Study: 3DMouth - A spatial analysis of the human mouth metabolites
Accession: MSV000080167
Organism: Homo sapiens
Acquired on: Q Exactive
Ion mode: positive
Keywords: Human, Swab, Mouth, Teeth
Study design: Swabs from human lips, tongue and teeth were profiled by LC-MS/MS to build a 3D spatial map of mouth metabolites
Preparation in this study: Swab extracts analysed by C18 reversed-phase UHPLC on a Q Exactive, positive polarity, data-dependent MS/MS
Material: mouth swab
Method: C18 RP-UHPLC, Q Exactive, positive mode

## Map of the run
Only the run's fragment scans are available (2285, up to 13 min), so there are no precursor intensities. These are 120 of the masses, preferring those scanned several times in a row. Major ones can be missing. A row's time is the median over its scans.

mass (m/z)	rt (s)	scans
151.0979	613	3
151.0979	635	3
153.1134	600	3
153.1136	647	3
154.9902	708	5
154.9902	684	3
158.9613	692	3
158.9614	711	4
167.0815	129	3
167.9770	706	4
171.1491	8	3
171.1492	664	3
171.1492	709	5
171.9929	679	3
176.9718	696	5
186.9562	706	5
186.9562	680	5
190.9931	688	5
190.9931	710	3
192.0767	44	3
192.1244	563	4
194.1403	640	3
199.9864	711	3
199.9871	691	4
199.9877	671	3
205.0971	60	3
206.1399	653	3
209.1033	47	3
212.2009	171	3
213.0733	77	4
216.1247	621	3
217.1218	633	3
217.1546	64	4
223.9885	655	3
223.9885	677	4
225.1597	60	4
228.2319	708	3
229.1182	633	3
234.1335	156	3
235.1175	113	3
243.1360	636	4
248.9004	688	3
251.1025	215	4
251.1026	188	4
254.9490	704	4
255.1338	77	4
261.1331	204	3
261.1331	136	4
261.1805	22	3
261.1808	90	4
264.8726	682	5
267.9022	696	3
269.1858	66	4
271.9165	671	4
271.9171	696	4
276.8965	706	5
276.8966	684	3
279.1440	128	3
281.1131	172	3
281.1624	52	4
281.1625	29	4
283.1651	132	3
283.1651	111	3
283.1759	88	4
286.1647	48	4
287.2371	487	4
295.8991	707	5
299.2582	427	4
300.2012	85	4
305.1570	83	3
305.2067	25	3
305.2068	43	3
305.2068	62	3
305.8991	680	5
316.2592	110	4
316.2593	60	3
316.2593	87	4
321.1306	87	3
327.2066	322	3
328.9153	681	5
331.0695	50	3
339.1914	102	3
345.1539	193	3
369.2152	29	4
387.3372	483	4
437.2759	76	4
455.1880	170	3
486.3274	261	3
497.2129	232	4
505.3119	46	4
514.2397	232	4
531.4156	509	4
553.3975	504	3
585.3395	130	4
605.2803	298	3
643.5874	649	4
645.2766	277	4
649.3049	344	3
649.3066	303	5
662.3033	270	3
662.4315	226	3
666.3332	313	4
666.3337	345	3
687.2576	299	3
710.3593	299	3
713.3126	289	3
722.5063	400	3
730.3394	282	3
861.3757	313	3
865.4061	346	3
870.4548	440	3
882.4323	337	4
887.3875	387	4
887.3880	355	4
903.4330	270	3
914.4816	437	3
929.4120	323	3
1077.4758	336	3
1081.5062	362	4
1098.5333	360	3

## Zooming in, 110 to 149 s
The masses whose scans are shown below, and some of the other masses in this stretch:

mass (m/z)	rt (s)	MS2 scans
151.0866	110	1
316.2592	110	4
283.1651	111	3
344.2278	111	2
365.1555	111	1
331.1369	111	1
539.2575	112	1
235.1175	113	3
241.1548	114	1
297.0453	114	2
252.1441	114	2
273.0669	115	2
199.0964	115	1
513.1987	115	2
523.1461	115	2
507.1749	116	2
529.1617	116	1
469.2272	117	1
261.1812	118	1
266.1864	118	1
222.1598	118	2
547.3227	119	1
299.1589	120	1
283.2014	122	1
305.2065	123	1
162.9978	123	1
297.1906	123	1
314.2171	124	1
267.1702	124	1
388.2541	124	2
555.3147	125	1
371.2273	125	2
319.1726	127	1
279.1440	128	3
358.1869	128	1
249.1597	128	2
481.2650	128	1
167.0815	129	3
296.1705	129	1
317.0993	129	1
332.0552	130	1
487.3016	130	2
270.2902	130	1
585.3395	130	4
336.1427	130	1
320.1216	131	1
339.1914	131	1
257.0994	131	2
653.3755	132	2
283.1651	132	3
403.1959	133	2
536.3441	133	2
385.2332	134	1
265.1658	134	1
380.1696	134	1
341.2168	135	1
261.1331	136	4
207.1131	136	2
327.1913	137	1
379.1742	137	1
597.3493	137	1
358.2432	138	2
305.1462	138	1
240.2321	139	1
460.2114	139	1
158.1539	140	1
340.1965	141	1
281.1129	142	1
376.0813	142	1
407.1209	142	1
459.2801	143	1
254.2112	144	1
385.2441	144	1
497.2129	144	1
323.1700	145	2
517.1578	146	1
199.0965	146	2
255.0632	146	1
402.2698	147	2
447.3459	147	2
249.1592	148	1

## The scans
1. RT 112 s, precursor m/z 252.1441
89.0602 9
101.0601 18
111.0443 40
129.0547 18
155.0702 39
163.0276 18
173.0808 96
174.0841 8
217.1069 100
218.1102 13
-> Tentatively 6-[2-(2-hydroxyethoxy)ethoxy]-6-oxohexanoic acid, O=C(O)CCCCC(=O)OCCOCCO or a related isomer (C10H18O6, [M+NH4]+).
Possible structures for C10H18O6 [M+NH4]+ (probability): 6-[2-(2-hydroxyethoxy)ethoxy]-6-oxohexanoic acid, O=C(O)CCCCC(=O)OCCOCCO: 41% | bis(2-hydroxyethyl) hexanedioate, O=C(CCCCC(=O)OCCO)OCCO: 22% | bis(2-hydroxyethyl) 3-methylpentanedioate, CC(CC(=O)OCCO)CC(=O)OCCO: 4% | not listed: 33%
Assigned peaks: 217.1069 = C10H17O5+ (H2O + NH3 lost) | 173.0808 = C8H13O4+ | 129.0547 = C6H9O3+ | 111.0443 = C6H7O2+ | 101.0601 = C5H9O2+ | 89.0602 = C4H9O2+

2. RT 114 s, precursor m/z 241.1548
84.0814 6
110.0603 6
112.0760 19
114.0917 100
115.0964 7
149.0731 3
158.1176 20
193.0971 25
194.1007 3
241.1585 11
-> C12H21N2O3+; most likely C12H20N2O3 as [M+H]+. No structure assigned.
Assigned peaks: 193.0971 = C10H13N2O2+ | 158.1176 = C8H16NO2+ (C4H5NO lost) | 114.0917 = C6H12NO+ | 112.0760 = C6H10NO+ | 110.0603 = C6H8NO+ | 84.0814 = C5H10N+

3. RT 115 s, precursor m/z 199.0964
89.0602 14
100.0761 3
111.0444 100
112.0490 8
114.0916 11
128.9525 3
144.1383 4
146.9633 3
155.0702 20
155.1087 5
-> Comes out with scan 1, and the two masses fit one molecule, C10H18O6, as [M+NH4]+ there and [M+H-2H2O]+ here. That would make the ion C10H15O4+.
Assigned peaks: 111.0444 = C6H7O2+ (C4H8O2 lost) | 89.0602 = C4H9O2+

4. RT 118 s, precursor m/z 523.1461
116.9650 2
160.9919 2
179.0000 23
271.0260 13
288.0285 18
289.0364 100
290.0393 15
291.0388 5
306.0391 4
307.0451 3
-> Unassigned.

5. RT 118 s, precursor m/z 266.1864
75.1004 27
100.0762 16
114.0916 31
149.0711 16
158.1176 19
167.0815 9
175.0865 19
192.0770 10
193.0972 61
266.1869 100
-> The ion is C14H24N3O2+. A better scan would help confirm this.
Assigned peaks: 266.1869 = precursor | 193.0972 = C10H13N2O2+ (C4H11N lost) | 167.0815 = C8H11N2O2+ (C6H13N lost) | 158.1176 = C8H16NO2+ | 149.0711 = C8H9N2O+ | 114.0916 = C6H12NO+ | 100.0762 = C5H10NO+

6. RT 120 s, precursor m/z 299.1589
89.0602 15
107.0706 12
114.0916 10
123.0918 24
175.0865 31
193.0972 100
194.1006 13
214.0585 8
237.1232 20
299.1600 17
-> Ion formula probably C14H23N2O5+.
Assigned peaks: 299.1600 = precursor | 237.1232 = C12H17N2O3+ (C2H6O2 lost) | 193.0972 = C10H13N2O2+ | 123.0918 = C7H11N2+ | 114.0916 = C6H12NO+ | 107.0706 = C4H11O3+ | 89.0602 = C4H9O2+

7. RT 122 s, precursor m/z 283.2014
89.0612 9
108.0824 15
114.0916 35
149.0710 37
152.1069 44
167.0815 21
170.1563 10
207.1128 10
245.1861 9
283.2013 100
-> Formula candidates: C15H27N2O3+ 0.45.

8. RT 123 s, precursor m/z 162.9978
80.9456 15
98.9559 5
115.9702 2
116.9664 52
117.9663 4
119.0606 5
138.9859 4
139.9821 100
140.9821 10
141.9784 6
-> Likely inorganic or metal-containing ion.

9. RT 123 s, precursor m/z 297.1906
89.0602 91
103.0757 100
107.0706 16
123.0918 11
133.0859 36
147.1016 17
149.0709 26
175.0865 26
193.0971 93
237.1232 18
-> Tentatively hexaethylene glycol monomethyl ether, COCCOCCOCCOCCOCCOCCO or a related isomer (C13H28O7, [M+H]+).
Possible structures for C13H28O7 [M+H]+ (probability): hexaethylene glycol monomethyl ether, COCCOCCOCCOCCOCCOCCO: 39% | not listed: 61%
Assigned peaks: 147.1016 = C7H15O3+ | 133.0859 = C6H13O3+ | 107.0706 = C4H11O3+ | 103.0757 = C5H11O2+ | 89.0602 = C4H9O2+

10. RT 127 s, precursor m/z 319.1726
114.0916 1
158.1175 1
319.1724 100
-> Appears at about the same time as scan 9, and the two masses fit one molecule, C13H28O7, as [M+H]+ there and [M+Na]+ here. That would make the ion C13H28NaO7+.

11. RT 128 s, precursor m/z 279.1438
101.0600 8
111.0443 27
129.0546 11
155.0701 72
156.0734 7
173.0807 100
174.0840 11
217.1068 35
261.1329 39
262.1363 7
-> Tentatively O=C(CCCCC(=O)OCCOCCO)OCCO or a related isomer (C12H22O7, [M+H]+).
Possible structures for C12H22O7 [M+H]+ (probability): O=C(CCCCC(=O)OCCOCCO)OCCO: 27% | 6-[2-[2-(2-hydroxyethoxy)ethoxy]ethoxy]-6-oxohexanoic acid, O=C(O)CCCCC(=O)OCCOCCOCCO: 3% | not listed: 70%
Assigned peaks: 261.1329 = C12H21O6+ (H2O lost) | 217.1068 = C10H17O5+ (C2H6O2 lost) | 173.0807 = C8H13O4+ | 129.0546 = C6H9O3+ | 111.0443 = C6H7O2+ | 101.0600 = C5H9O2+

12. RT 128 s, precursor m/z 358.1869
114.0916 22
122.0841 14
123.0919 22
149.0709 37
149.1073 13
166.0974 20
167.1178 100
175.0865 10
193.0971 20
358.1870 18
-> C18H24N5O3+; most likely C18H23N5O3 as [M+H]+. No structure assigned.
Assigned peaks: 358.1870 = precursor | 193.0971 = C10H13N2O2+ | 175.0865 = C10H11N2O+ | 167.1178 = C9H15N2O+ | 166.0974 = C8H12N3O+ | 149.1073 = C9H13N2+ | 149.0709 = C8H9N2O+ | 123.0919 = C7H11N2+ | 122.0841 = C7H10N2+• | 114.0916 = C6H12NO+

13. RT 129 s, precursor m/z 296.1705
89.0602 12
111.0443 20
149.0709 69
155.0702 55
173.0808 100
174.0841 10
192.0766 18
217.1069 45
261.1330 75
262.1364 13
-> Elutes with scan 11, and together they fit one molecule, C12H22O7, as [M+H]+ there and [M+NH4]+ here. The ion is then C12H26NO7+.

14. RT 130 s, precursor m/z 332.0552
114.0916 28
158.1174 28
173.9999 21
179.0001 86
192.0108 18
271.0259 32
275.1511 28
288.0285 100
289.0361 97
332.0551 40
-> Probably not a sample metabolite as such: iron adduct ion, FeC12H20O7+.

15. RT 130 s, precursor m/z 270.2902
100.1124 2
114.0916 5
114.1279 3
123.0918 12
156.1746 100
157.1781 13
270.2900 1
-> Ion formula probably C16H36N3+.
Assigned peaks: 270.2900 = precursor | 156.1746 = C10H22N+

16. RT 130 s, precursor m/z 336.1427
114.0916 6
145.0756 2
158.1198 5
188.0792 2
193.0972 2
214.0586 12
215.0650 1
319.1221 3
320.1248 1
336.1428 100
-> C16H19N5NaO2+; most likely C16H19N5O2 as [M+Na]+. No structure assigned.
Assigned peaks: 336.1428 = precursor | 214.0586 = C9H9N3NaO2+ | 193.0972 = C10H13N2O2+ | 188.0792 = C8H11N3NaO+ | 145.0756 = C9H9N2+ | 114.0916 = C6H12NO+

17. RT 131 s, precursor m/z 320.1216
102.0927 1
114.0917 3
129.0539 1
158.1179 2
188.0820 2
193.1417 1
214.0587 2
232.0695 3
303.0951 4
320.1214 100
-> C13H19N3NaO5+; most likely C13H19N3O5 as [M+Na]+. No structure assigned.
Assigned peaks: 320.1214 = precursor | 303.0951 = C13H16N2NaO5+ (NH3 lost) | 232.0695 = C9H11N3NaO3+ (C4H8O2 lost) | 214.0587 = C9H9N3NaO2+ | 188.0820 = C10H10N3O+ | 158.1179 = C8H16NO2+ | 114.0917 = C6H12NO+

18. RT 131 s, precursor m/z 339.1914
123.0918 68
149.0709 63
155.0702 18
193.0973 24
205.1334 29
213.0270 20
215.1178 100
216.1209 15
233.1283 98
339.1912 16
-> C17H27N2O5+; most likely C17H26N2O5 as [M+H]+. No structure assigned.
Assigned peaks: 339.1912 = precursor | 233.1283 = C13H17N2O2+ | 205.1334 = C12H17N2O+ | 193.0973 = C10H13N2O2+ | 149.0709 = C8H9N2O+ | 123.0918 = C7H11N2+

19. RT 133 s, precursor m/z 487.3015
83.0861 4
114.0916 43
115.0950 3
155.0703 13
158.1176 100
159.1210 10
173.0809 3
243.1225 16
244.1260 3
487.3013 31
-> Formula candidates: C24H43N2O8+ 0.46.

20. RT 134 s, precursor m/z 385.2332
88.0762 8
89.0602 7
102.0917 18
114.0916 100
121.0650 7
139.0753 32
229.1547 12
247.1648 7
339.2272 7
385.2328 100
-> C19H33N2O6+; most likely C19H32N2O6 as [M+H]+. No structure assigned. A better scan would help confirm this.
Assigned peaks: 385.2328 = precursor | 339.2272 = C18H31N2O4+ (CH2O2 lost) | 247.1648 = C11H23N2O4+ | 229.1547 = C11H21N2O3+ | 139.0753 = C8H11O2+ | 121.0650 = C8H9O+ | 114.0916 = C6H12NO+ | 102.0917 = C5H12NO+ | 89.0602 = C4H9O2+ | 88.0762 = C4H10NO+

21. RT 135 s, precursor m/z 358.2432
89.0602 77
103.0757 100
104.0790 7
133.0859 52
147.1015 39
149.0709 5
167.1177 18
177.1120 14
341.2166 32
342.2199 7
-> Likely COCCOCCOCCOCCOCCOCCOCCO (C15H32O8, [M+NH4]+).
Possible structures for C15H32O8 [M+NH4]+ (probability): COCCOCCOCCOCCOCCOCCOCCO: 76% | not listed: 24%
Assigned peaks: 341.2166 = C15H33O8+ (NH3 lost) | 177.1120 = C8H17O4+ | 147.1015 = C7H15O3+ (*CCOCCOCCOC) | 133.0859 = C6H13O3+ | 103.0757 = C5H11O2+ (*CCOCCOC) | 89.0602 = C4H9O2+

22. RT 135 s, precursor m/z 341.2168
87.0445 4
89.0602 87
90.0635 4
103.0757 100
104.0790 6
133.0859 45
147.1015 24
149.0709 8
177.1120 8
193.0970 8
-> Comes out with scan 21, and the two masses fit one molecule, C15H32O8, as [M+NH4]+ there and [M+H]+ here. Tentatively COCCOCCOCCOCCOCCOCCOCCO or a related isomer (C15H32O8, [M+H]+). Class: Organooxygen compounds.
Possible structures for C15H32O8 [M+H]+ (probability): COCCOCCOCCOCCOCCOCCOCCO: 41% | not listed: 59%
Assigned peaks: 177.1120 = C8H17O4+ | 147.1015 = C7H15O3+ | 133.0859 = C6H13O3+ | 103.0757 = C5H11O2+ | 89.0602 = C4H9O2+ | 87.0445 = C4H7O2+

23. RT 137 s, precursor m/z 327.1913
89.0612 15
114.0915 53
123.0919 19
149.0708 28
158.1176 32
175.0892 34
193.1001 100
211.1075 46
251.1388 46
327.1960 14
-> Small ions: 123.0919 C7H11N2+.

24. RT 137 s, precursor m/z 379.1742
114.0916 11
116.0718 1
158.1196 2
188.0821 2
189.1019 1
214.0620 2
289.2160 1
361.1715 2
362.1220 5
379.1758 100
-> Ion formula probably C19H24N4NaO3+.
Assigned peaks: 379.1758 = precursor | 214.0620 = C11H8N3O2+ | 189.1019 = C11H13N2O+ | 188.0821 = C10H10N3O+ | 116.0718 = C5H10NO2+ | 114.0916 = C6H12NO+

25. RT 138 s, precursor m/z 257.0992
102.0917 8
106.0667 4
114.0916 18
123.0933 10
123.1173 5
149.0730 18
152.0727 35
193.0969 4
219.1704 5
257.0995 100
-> The ion is C10H18NaO6+. Another ion of the same compound would help confirm this.

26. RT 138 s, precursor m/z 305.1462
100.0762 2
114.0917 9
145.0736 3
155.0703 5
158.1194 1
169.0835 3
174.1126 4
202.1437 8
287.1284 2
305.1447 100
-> Small ions: 100.0762 C5H10NO+.

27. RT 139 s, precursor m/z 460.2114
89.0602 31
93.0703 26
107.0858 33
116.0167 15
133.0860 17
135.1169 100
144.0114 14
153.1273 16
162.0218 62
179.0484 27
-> C20H34N3O7S+; most likely C20H33N3O7S as [M+H]+. No structure assigned.
Assigned peaks: 162.0218 = C5H8NO3S+ | 153.1273 = C10H17O+ | 144.0114 = C5H6NO2S+ | 135.1169 = C10H15+ | 133.0860 = C6H13O3+ | 116.0167 = C4H6NOS+ | 107.0858 = C8H11+ | 93.0703 = C7H9+ | 89.0602 = C4H9O2+

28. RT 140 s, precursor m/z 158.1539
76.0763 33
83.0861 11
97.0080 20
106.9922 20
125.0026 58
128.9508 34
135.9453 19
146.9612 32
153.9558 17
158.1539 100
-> C9H20NO+; most likely C9H19NO as [M+H]+. No structure assigned. Some main peaks are unassigned, so the spectrum may be mixed.

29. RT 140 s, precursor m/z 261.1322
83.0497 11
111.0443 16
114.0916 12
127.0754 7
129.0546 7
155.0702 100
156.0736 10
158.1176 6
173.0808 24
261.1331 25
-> Probably not a sample metabolite as such: magnesium adduct ion, MgC12H19N3O2+.

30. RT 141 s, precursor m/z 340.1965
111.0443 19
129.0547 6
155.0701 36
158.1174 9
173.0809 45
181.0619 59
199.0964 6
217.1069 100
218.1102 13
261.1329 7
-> C14H30NO8+; most likely C14H26O8 as [M+NH4]+. No structure assigned. Some main peaks are unassigned, so the spectrum may be mixed.

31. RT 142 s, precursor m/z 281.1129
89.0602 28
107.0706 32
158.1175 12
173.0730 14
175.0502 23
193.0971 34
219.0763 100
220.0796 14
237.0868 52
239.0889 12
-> Ion formula probably C13H17N2O5+. Another ion of the same compound would help confirm this.
Assigned peaks: 237.0868 = C11H13N2O4+ (C2H4O lost) | 219.0763 = C11H11N2O3+ (C2H6O2 lost) | 193.0971 = C10H13N2O2+ (C3H4O3 lost) | 175.0502 = C9H7N2O2+ | 107.0706 = C4H11O3+ | 89.0602 = C4H9O2+

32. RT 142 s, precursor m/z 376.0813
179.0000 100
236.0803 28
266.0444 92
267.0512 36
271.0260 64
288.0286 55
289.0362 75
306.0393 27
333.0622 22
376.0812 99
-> Formula candidates: C13H18N3O8S+ 0.64. If right, neutral C13H17N3O8S, [M+H]+. Under C13H18N3O8S+: fragments: 306.0393 C9H12N3O7S+, 288.0286 C9H10N3O6S+, 267.0512 C12H11O7+, 266.0444 C7H12N3O6S+.

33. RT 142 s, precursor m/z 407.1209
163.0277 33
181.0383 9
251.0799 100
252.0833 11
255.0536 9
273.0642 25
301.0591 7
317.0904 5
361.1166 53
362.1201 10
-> Likely metal adduct ion.

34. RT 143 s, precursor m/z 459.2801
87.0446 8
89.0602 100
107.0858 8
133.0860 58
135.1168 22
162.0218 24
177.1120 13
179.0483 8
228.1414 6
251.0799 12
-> Tentatively decaethylene glycol, OCCOCCOCCOCCOCCOCCOCCOCCOCCOCCO (C20H42O11, [M+H]+). Class: Organooxygen compounds.
Possible structures for C20H42O11 [M+H]+ (probability): decaethylene glycol, OCCOCCOCCOCCOCCOCCOCCOCCOCCOCCO: 69% | not listed: 31%
Assigned peaks: 177.1120 = C8H17O4+ | 135.1168 = C10H15+ | 133.0860 = C6H13O3+ | 107.0858 = C8H11+ | 89.0602 = C4H9O2+ | 87.0446 = C4H7O2+

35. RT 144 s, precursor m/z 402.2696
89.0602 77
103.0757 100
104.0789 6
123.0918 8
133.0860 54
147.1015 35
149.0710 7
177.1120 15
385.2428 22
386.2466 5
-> Likely COCCOCCOCCOCCOCCOCCOCCOCCO (C17H36O9, [M+NH4]+). Class: Organooxygen compounds.
Possible structures for C17H36O9 [M+NH4]+ (probability): COCCOCCOCCOCCOCCOCCOCCOCCO: 77% | not listed: 23%
Assigned peaks: 385.2428 = C17H37O9+ (NH3 lost) | 177.1120 = C8H17O4+ | 147.1015 = C7H15O3+ (*CCOCCOCCOC) | 133.0860 = C6H13O3+ | 103.0757 = C5H11O2+ (*CCOCCOC) | 89.0602 = C4H9O2+

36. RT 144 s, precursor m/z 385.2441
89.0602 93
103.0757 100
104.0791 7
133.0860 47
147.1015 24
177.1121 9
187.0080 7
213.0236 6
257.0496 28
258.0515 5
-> Appears at about the same time as scan 35, and the two masses fit one molecule, C17H36O9, as [M+NH4]+ there and [M+H]+ here. Tentatively COCCOCCOCCOCCOCCOCCOCCOCCO (C17H36O9, [M+H]+).
Possible structures for C17H36O9 [M+H]+ (probability): COCCOCCOCCOCCOCCOCCOCCOCCO: 52% | not listed: 48%
Assigned peaks: 177.1121 = C8H17O4+ | 147.1015 = C7H15O3+ | 133.0860 = C6H13O3+ | 103.0757 = C5H11O2+ | 89.0602 = C4H9O2+

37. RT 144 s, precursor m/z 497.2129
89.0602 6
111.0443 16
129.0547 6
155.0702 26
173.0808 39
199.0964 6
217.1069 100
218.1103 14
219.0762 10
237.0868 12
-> Probably not a sample metabolite as such: magnesium adduct ion, MgC17H37N4O9S+.

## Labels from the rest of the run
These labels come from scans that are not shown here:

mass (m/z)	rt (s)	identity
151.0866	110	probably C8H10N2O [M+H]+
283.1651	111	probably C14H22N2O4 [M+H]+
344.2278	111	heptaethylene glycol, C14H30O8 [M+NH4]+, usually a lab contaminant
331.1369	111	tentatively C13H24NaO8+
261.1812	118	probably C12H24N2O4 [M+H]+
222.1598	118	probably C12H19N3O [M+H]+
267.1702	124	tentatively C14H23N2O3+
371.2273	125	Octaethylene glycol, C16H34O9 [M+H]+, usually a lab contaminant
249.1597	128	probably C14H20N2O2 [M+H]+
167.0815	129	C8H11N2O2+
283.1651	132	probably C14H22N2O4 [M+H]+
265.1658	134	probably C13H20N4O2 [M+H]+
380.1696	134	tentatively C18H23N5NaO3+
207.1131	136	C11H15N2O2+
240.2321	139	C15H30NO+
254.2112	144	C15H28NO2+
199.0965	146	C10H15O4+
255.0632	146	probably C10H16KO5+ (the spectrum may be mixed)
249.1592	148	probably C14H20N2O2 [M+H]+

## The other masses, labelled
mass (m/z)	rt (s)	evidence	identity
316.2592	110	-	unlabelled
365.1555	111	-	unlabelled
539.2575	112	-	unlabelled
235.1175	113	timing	probably [M+H]+ of the molecule that gives 252.1441 (C10H18O6), usually a lab contaminant
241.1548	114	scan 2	probably C12H20N2O3 [M+H]+
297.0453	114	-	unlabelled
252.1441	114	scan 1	tentatively 6-[2-(2-hydroxyethoxy)ethoxy]-6-oxohexanoic acid or an isomer, C10H18O6 [M+NH4]+, usually a lab contaminant
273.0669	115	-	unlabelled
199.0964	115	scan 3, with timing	probably [M+H-2H2O]+ of the molecule that gives 252.1441 (C10H18O6), usually a lab contaminant
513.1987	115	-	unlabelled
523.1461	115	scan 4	unlabelled
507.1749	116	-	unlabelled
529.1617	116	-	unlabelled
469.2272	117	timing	probably [2M+H]+ of the molecule that gives 252.1441 (C10H18O6), usually a lab contaminant
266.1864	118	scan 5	probably C14H24N3O2+
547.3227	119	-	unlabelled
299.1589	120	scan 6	tentatively C14H23N2O5+
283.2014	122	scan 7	unlabelled
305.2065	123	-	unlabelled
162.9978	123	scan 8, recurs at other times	probably an inorganic or metal-containing ion (perhaps background, or a peak's tail)
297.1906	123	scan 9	tentatively hexaethylene glycol monomethyl ether or an isomer, C13H28O7 [M+H]+, usually a lab contaminant
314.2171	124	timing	probably [M+NH4]+ of the molecule that gives 297.1906 (tentatively hexaethylene glycol monomethyl ether or an isomer), usually a lab contaminant
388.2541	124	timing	probably [M+NH4]+ of the molecule that gives 371.2273 (Octaethylene glycol), usually a lab contaminant
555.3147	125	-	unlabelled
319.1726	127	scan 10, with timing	probably [M+Na]+ of the molecule that gives 297.1906 (tentatively hexaethylene glycol monomethyl ether or an isomer), usually a lab contaminant
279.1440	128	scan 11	tentatively O=C(CCCCC(=O)OCCOCCO)OCCO or an isomer, C12H22O7 [M+H]+, usually a lab contaminant
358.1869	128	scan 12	probably C18H23N5O3 [M+H]+
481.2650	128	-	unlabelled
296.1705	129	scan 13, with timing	probably [M+NH4]+ of the molecule that gives 279.1440 (tentatively O=C(CCCCC(=O)OCCOCCO)OCCO or an isomer), usually a lab contaminant
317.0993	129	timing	probably [M+K]+ of the molecule that gives 279.1440 (tentatively O=C(CCCCC(=O)OCCOCCO)OCCO or an isomer), usually a lab contaminant
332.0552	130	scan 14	probably an iron adduct ion
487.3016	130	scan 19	unlabelled
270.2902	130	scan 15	tentatively C16H36N3+
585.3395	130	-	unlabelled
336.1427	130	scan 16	probably C16H19N5O2 [M+Na]+
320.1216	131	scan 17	probably C13H19N3O5 [M+Na]+
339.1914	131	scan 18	probably C17H26N2O5 [M+H]+
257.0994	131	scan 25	probably C10H18NaO6+
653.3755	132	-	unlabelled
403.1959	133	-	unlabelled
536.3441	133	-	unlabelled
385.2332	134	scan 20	probably C19H32N2O6 [M+H]+
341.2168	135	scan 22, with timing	probably [M+H]+ of the molecule that gives 358.2432 (likely COCCOCCOCCOCCOCCOCCOCCO), usually a lab contaminant
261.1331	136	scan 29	probably a magnesium adduct ion
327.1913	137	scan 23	unlabelled
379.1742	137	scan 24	tentatively C19H24N4NaO3+
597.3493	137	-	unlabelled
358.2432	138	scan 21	likely COCCOCCOCCOCCOCCOCCOCCO, C15H32O8 [M+NH4]+, usually a lab contaminant
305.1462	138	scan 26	unlabelled
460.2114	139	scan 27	probably C20H33N3O7S [M+H]+
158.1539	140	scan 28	probably C9H19NO [M+H]+ (the spectrum may be mixed)
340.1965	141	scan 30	probably C14H26O8 [M+NH4]+ (the spectrum may be mixed)
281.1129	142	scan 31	tentatively C13H17N2O5+
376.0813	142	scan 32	unlabelled
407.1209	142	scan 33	probably a metal adduct ion
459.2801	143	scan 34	tentatively decaethylene glycol, C20H42O11 [M+H]+, usually a lab contaminant
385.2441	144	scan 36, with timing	probably [M+H]+ of the molecule that gives 402.2698 (likely COCCOCCOCCOCCOCCOCCOCCOCCO), usually a lab contaminant
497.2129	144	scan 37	probably a magnesium adduct ion
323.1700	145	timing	probably [M+H]+ of the molecule that gives 340.1965 (C14H26O8)
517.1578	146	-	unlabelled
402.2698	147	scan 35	likely COCCOCCOCCOCCOCCOCCOCCOCCO, C17H36O9 [M+NH4]+, usually a lab contaminant
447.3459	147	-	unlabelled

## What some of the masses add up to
- At 114 s, 4 masses probably come from one molecule, tentatively 6-[2-(2-hydroxyethoxy)ethoxy]-6-oxohexanoic acid or an isomer (C10H18O6), usually a lab contaminant: 252.1441 [M+NH4]+, 235.1175 [M+H]+, 199.0964 [M+H-2H2O]+ and 469.2272 [2M+H]+.
- At 123 s, 3 masses probably come from one molecule, tentatively hexaethylene glycol monomethyl ether or an isomer (C13H28O7), usually a lab contaminant: 297.1906 [M+H]+, 319.1726 [M+Na]+ and 314.2171 [M+NH4]+.
- At 125 s, 2 masses probably come from one molecule, Octaethylene glycol (C16H34O9), usually a lab contaminant: 371.2273 [M+H]+ and 388.2541 [M+NH4]+.
- At 128 s, 3 masses probably come from one molecule, tentatively O=C(CCCCC(=O)OCCOCCO)OCCO or an isomer (C12H22O7), usually a lab contaminant: 279.1440 [M+H]+, 296.1705 [M+NH4]+ and 317.0993 [M+K]+.
- At 138 s, 2 masses probably come from one molecule, likely COCCOCCOCCOCCOCCOCCOCCO (C15H32O8), usually a lab contaminant: 358.2432 [M+NH4]+ and 341.2168 [M+H]+.
- At 141 s, 2 masses probably come from one molecule, C14H26O8: 340.1965 [M+NH4]+ and 323.1700 [M+H]+.
- At 147 s, 2 masses probably come from one molecule, likely COCCOCCOCCOCCOCCOCCOCCOCCO (C17H36O9), usually a lab contaminant: 402.2698 [M+NH4]+ and 385.2441 [M+H]+.